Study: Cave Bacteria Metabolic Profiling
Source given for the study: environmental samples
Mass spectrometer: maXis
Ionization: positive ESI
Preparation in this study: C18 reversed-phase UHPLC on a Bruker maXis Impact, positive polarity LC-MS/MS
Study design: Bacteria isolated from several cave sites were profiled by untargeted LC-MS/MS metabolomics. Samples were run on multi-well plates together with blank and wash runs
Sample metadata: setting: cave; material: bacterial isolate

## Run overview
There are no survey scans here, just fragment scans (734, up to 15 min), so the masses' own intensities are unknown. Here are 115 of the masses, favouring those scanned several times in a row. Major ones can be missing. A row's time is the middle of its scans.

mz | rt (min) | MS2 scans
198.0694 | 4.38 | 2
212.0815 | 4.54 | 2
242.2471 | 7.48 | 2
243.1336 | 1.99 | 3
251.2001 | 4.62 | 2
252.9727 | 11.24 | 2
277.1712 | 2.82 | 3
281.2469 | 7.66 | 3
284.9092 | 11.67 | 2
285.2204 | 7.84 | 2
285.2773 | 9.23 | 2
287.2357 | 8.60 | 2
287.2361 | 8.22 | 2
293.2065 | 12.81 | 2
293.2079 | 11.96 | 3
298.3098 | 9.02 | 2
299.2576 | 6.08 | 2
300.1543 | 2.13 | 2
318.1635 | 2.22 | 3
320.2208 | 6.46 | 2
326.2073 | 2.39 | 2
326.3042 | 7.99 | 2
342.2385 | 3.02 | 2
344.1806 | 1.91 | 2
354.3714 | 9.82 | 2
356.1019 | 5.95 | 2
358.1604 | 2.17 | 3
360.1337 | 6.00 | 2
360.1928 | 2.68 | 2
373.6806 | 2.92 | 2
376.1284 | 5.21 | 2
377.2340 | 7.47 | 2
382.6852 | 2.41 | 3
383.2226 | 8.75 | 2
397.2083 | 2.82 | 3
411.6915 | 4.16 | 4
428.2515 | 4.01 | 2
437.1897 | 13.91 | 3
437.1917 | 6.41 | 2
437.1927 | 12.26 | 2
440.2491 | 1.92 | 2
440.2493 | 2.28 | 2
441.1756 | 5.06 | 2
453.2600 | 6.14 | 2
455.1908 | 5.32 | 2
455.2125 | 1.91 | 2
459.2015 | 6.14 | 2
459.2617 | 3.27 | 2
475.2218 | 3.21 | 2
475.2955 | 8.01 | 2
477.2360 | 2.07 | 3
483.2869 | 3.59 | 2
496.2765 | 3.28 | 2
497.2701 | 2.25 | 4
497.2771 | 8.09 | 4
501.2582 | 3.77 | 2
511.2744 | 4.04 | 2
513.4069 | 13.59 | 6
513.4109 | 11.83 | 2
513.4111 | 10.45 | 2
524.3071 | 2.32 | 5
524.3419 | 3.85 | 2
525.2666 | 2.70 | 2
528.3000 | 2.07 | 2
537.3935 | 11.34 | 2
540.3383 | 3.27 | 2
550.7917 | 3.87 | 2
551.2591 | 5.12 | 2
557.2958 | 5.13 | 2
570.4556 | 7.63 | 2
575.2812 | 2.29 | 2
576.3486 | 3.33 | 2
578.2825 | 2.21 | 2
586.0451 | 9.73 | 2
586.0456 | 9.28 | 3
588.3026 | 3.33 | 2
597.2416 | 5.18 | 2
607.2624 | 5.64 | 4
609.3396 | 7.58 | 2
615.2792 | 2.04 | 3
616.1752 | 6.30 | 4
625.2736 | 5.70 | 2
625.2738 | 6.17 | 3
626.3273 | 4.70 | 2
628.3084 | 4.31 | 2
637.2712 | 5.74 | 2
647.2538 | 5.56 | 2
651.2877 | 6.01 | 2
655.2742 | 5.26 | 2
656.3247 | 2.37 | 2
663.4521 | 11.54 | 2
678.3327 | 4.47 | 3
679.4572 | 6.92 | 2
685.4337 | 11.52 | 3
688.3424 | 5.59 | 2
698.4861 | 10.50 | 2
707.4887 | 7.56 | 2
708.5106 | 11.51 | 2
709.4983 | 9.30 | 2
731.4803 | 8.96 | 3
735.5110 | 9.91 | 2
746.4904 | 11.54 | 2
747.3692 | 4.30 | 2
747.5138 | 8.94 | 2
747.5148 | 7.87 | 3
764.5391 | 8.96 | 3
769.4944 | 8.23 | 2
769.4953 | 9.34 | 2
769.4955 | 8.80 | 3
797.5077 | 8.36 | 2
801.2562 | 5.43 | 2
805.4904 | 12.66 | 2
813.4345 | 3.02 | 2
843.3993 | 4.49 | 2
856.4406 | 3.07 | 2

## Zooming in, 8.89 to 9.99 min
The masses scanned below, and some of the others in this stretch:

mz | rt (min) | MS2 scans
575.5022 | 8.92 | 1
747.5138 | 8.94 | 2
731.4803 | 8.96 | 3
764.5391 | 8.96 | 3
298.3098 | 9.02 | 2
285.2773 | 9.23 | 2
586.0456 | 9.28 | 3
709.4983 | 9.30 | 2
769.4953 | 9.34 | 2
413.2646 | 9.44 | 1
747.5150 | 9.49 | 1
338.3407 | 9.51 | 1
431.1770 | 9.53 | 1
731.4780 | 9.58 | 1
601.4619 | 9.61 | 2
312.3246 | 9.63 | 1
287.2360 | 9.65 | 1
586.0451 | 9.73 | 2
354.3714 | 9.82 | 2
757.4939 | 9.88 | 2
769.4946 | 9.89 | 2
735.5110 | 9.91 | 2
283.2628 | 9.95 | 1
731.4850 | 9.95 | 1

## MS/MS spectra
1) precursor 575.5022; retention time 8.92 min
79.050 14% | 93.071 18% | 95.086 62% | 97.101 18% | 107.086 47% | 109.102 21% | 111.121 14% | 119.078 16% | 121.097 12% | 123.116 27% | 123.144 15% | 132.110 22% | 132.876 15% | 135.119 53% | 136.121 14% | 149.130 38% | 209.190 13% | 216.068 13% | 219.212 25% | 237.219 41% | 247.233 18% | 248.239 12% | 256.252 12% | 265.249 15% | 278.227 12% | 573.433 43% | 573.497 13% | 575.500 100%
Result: Tentative composition C37H67O4+.

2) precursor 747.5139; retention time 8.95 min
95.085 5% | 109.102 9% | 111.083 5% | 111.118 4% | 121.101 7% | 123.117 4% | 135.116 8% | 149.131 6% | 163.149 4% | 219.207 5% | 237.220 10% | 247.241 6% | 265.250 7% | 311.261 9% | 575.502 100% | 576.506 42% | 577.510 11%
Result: Tentative composition C40H76O10P+.
Assigned peaks: 95.085 C7H11+; 109.102 C8H13+; 111.118 C8H15+; 121.101 C9H13+; 123.117 C9H15+; 135.116 C10H15+; 149.131 C11H17+; 163.149 C12H19+; 237.220 C16H29O+; 247.241 C18H31+; 265.250 C18H33O+; 311.261 C19H35O3+

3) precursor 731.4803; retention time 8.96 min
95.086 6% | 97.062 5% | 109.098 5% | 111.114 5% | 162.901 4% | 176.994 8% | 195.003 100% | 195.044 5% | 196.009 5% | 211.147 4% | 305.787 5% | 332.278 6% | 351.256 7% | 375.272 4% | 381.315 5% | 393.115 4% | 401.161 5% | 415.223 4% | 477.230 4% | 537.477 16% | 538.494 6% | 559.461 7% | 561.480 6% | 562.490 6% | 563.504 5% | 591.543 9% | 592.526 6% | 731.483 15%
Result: Likely formula C37H73O10P ([M+Na]+, ion C37H73NaO10P+). (p = 0.74).
Assigned peaks: 95.086 C7H11+; 97.062 C4H10NaO+; 195.003 C3H9NaO6P+; 195.044 C13H7O2+; 351.256 C21H35O4+; 415.223 C19H37NaO6P+; 731.483 C37H73NaO10P+ precursor

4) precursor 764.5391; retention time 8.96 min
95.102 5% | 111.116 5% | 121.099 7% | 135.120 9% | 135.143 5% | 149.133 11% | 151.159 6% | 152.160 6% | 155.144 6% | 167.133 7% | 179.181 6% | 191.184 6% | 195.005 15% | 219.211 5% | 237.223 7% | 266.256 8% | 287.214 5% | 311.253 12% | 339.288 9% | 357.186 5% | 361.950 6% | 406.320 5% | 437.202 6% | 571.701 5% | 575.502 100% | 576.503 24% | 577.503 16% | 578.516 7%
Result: Tentative composition C40H79NO10P+. (p = 0.86). Class: Glycerophospholipids.
Assigned peaks: 111.116 C8H15+; 121.099 C9H13+; 149.133 C11H17+; 155.144 C10H19O+; 179.181 C13H23+; 195.005 C5H8O6P+; 219.211 C16H27+; 237.223 C16H29O+; 339.288 C21H39O3+; 578.516 C36H68NO4+

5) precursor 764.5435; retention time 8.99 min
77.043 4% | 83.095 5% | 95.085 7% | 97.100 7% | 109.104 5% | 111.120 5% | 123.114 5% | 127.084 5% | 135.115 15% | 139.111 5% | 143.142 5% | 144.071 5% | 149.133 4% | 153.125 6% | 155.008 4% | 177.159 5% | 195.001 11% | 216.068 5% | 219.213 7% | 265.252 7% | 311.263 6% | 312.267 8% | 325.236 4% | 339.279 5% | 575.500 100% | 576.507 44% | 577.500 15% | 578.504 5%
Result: Tentative composition C40H79NO10P+. (p = 0.82). Class: Glycerophospholipids.
Assigned peaks: 95.085 C7H11+; 97.100 C7H13+; 135.115 C10H15+; 139.111 C9H15O+; 143.142 C9H19O+; 149.133 C11H17+; 216.068 C12H10NO3+; 219.213 C16H27+; 265.252 C18H33O+; 312.267 C22H34N+; 325.236 C19H33O4+; 576.507 C33H71NO4P+

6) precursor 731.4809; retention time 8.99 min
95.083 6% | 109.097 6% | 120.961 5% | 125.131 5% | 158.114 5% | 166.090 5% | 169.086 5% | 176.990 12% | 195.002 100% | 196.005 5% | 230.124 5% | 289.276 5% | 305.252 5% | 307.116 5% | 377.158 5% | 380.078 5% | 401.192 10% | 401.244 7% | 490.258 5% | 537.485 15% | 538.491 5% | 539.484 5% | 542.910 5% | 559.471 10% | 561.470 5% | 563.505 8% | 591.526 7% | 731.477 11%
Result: Likely formula C37H73O10P ([M+Na]+, ion C37H73NaO10P+). (p = 0.74).
Assigned peaks: 125.131 C9H17+; 169.086 C9H13O3+; 195.002 C3H9NaO6P+; 289.276 C17H37O3+; 731.477 C37H73NaO10P+ precursor

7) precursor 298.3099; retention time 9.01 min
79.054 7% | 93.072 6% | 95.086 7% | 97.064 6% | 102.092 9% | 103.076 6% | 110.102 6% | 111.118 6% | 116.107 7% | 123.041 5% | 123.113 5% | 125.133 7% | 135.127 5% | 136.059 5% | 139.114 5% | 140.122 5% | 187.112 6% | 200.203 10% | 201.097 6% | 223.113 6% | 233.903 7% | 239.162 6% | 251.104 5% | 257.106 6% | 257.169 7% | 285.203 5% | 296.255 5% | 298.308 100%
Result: Tentative composition C19H40NO+.

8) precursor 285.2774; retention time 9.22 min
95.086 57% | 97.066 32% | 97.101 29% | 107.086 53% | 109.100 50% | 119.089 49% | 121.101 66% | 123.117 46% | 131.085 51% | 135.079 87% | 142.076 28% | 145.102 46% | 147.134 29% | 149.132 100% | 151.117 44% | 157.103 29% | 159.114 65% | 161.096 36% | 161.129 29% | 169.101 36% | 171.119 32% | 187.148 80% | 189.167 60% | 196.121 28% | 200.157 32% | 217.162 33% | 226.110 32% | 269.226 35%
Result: Tentative composition C18H37O2+. A better scan would help confirm this. Much of the strong signal is not assigned to this ion.

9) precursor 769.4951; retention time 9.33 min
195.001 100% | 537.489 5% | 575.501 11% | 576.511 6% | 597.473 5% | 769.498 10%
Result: Tentative composition C40H75NaO10P+.

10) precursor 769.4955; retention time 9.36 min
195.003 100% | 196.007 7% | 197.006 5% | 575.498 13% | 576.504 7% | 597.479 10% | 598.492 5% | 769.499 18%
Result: Tentative composition C40H75NaO10P+.
Assigned peaks: 195.003 C3H9NaO6P+; 769.499 C40H75NaO10P+ precursor

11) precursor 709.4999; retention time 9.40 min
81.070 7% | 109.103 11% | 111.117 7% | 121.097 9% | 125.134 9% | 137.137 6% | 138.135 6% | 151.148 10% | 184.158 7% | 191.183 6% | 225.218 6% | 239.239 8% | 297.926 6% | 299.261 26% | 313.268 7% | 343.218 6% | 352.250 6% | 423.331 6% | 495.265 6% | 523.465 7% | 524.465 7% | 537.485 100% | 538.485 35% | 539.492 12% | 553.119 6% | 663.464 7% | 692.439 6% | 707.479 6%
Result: Tentative composition C37H74O10P+.
Assigned peaks: 81.070 C6H9+; 109.103 C8H13+; 111.117 C8H15+; 125.134 C9H17+; 151.148 C11H19+; 239.239 C16H31O+; 299.261 C18H35O3+; 423.331 C22H47O7+; 663.464 C35H68O9P+ (C2H6O lost)

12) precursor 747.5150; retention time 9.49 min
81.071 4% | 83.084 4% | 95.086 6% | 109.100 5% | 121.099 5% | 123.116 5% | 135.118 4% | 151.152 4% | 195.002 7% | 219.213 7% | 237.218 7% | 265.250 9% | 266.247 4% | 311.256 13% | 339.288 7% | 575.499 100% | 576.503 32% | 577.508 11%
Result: Likely formula C40H75O10P ([M+H]+, ion C40H76O10P+). (p = 0.86). Class: Glycerophospholipids.
Assigned peaks: 81.071 C6H9+; 83.084 C6H11+; 95.086 C7H11+; 109.100 C8H13+; 123.116 C9H15+; 135.118 C10H15+; 219.213 C16H27+; 265.250 C18H33O+; 311.256 C19H35O3+; 339.288 C21H39O3+

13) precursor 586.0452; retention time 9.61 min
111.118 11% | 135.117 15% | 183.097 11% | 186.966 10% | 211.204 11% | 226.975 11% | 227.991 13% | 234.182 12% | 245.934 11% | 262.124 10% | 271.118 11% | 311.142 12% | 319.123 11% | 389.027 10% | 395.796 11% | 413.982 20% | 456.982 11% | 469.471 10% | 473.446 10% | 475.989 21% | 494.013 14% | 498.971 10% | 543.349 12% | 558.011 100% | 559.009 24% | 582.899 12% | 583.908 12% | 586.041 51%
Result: Neutral losses: C2H4 to 558.011. Fragments with one fitting formula: 111.118 C8H15+.

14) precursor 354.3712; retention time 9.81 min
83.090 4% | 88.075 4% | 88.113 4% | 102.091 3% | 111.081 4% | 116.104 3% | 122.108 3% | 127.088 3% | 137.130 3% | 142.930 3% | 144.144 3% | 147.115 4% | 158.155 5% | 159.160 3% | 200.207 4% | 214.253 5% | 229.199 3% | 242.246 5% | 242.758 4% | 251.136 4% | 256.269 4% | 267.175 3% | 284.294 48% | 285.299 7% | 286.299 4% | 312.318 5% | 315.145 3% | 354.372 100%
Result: [M+H]+ of C23H47NO; a weak lead is amylamine-C18:0, CCCCCCCCCCCCCCCCCC(=O)NCCCCC or something close to it. (p = 0.64).
Assigned peaks: 88.075 C4H10NO+; 88.113 C5H14N+; 102.091 C5H12NO+; 111.081 C7H11O+; 158.155 C9H20NO+; 214.253 C14H32N+; 242.246 C15H32NO+; 284.294 C18H38NO+ (C5H10 lost); 354.372 C23H48NO+ precursor
Chance of each structure for C23H47NO [M+H]+: amylamine-C18:0, CCCCCCCCCCCCCCCCCC(=O)NCCCCC, p=0.12; N-(3-methylbutyl)octadecanamide, CCCCCCCCCCCCCCCCCC(=O)NCCC(C)C, p=0.08; N-undecyldodecanamide, CCCCCCCCCCCNC(=O)CCCCCCCCCCC, p=0.04; none of these, p=0.76

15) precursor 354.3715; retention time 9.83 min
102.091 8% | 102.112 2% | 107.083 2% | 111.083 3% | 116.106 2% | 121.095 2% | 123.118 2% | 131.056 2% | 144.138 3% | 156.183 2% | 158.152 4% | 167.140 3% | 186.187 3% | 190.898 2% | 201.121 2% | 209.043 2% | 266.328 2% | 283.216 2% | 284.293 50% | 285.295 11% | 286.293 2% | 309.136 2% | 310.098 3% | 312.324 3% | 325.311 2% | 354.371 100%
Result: Likely formula C23H47NO ([M+H]+, ion C23H48NO+). (p = 0.87). Class: Fatty Acyls.
Assigned peaks: 102.091 C5H12NO+; 116.106 C6H14NO+; 123.118 C9H15+; 144.138 C8H18NO+; 186.187 C11H24NO+; 284.293 C18H38NO+ (C5H10 lost); 312.324 C20H42NO+ (C3H6 lost); 354.371 C23H48NO+ precursor
Chance of each structure for C23H47NO [M+H]+: amylamine-C18:0, CCCCCCCCCCCCCCCCCC(=O)NCCCCC, p=0.13; N-(3-methylbutyl)octadecanamide, CCCCCCCCCCCCCCCCCC(=O)NCCC(C)C, p=0.09; none of these, p=0.78

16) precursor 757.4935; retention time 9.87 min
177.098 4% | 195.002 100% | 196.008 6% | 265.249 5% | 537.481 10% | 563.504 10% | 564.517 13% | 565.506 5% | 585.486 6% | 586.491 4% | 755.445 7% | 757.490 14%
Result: Tentative composition C39H75NaO10P+.
Assigned peaks: 195.002 C3H9NaO6P+; 265.249 C16H34NaO+

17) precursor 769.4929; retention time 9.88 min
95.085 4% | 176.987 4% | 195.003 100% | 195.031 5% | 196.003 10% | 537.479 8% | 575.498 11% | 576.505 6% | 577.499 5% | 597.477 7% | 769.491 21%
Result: Tentative composition C40H75NaO10P+.
Assigned peaks: 95.085 C7H11+; 195.003 C3H9NaO6P+; 195.031 C9H7O5+; 769.491 C40H75NaO10P+ precursor

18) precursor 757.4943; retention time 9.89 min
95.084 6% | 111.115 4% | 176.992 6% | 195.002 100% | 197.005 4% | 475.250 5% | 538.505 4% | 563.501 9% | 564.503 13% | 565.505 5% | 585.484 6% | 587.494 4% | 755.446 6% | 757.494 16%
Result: Tentative composition C39H75NaO10P+.
Assigned peaks: 111.115 C8H15+; 176.992 C3H7NaO5P+; 195.002 C3H9NaO6P+; 757.494 C39H75NaO10P+ precursor

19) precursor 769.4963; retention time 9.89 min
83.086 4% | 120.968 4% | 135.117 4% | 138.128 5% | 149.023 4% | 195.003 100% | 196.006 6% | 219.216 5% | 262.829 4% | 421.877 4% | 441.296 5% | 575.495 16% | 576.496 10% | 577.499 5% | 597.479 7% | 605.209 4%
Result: Likely formula C40H75O10P ([M+Na]+, ion C40H75NaO10P+). (p = 0.74). Class: Glycerophospholipids.
Assigned peaks: 83.086 C6H11+; 120.968 C2H2O4P+; 135.117 C10H15+; 195.003 C3H9NaO6P+

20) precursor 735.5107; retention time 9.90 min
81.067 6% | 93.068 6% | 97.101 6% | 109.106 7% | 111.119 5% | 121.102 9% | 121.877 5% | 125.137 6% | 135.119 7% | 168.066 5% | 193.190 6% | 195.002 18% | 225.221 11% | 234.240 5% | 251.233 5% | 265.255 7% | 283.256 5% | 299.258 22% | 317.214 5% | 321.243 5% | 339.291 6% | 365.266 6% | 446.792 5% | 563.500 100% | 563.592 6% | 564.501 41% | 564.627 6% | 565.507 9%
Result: Tentative composition C39H76O10P+.
Assigned peaks: 97.101 C7H13+; 111.119 C8H15+; 121.102 C9H13+; 135.119 C10H15+; 225.221 C15H29O+; 265.255 C18H33O+; 299.258 C18H35O3+; 317.214 C20H29O3+; 321.243 C20H33O3+; 339.291 C21H39O3+; 365.266 C22H37O4+

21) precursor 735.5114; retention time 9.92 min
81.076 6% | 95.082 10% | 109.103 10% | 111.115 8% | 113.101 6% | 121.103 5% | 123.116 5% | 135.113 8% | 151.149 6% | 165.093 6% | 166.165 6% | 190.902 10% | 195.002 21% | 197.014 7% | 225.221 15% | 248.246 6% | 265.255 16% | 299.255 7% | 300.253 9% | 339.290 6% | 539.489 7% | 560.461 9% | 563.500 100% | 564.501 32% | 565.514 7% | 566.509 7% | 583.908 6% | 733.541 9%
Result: Tentative composition C39H76O10P+.
Assigned peaks: 109.103 C8H13+; 111.115 C8H15+; 121.103 C9H13+; 123.116 C9H15+; 151.149 C11H19+; 165.093 C10H13O2+; 225.221 C15H29O+; 265.255 C18H33O+; 299.255 C18H35O3+; 339.290 C21H39O3+

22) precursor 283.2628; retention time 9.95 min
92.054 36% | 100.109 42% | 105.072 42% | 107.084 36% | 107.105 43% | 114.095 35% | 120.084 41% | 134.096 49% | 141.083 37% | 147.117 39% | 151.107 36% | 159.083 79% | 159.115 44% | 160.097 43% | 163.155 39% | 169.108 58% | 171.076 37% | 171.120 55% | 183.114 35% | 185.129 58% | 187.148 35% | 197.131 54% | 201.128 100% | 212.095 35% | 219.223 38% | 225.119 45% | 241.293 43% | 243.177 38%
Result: Tentative composition C18H35O2+. A better scan would help confirm this. Much of the strong signal is not assigned to this ion.

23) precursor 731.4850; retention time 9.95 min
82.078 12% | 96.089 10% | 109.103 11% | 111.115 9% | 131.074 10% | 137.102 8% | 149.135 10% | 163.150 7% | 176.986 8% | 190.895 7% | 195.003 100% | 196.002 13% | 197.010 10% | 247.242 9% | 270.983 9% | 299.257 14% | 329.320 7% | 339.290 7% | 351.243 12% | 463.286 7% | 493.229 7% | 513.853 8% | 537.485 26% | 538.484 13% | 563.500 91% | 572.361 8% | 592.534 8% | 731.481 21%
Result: Tentative composition C37H73NaO10P+.
Assigned peaks: 163.150 C12H19+; 195.003 C3H9NaO6P+; 299.257 C18H35O3+; 731.481 C37H73NaO10P+ precursor

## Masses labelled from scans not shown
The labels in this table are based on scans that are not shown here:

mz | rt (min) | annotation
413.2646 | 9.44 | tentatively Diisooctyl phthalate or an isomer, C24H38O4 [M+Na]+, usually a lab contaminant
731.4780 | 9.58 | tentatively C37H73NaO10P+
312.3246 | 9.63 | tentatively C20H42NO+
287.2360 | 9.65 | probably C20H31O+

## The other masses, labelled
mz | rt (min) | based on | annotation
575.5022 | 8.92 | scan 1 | tentatively C37H67O4+
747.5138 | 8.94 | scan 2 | tentatively C40H76O10P+
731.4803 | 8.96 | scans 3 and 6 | probably C37H73O10P [M+Na]+
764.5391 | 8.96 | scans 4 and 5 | tentatively C40H79NO10P+
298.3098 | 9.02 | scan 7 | tentatively C19H40NO+
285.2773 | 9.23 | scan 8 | tentatively C18H37O2+ (the spectrum may be mixed)
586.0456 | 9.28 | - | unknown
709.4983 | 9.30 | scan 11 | tentatively C37H74O10P+
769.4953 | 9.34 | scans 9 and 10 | tentatively C40H75NaO10P+
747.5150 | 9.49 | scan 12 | probably C40H75O10P [M+H]+
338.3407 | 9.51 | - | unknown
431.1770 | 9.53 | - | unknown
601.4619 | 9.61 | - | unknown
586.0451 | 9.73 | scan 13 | unknown
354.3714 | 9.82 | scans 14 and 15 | tentatively amylamine-C18:0 or an isomer, C23H47NO [M+H]+
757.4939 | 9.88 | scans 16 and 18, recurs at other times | tentatively C39H75NaO10P+ (perhaps background, or a peak's tail)
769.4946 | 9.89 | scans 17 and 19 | probably C40H75O10P [M+Na]+
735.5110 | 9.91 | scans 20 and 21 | tentatively C39H76O10P+
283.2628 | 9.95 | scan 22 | tentatively C18H35O2+ (the spectrum may be mixed)
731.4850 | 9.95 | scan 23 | tentatively C37H73NaO10P+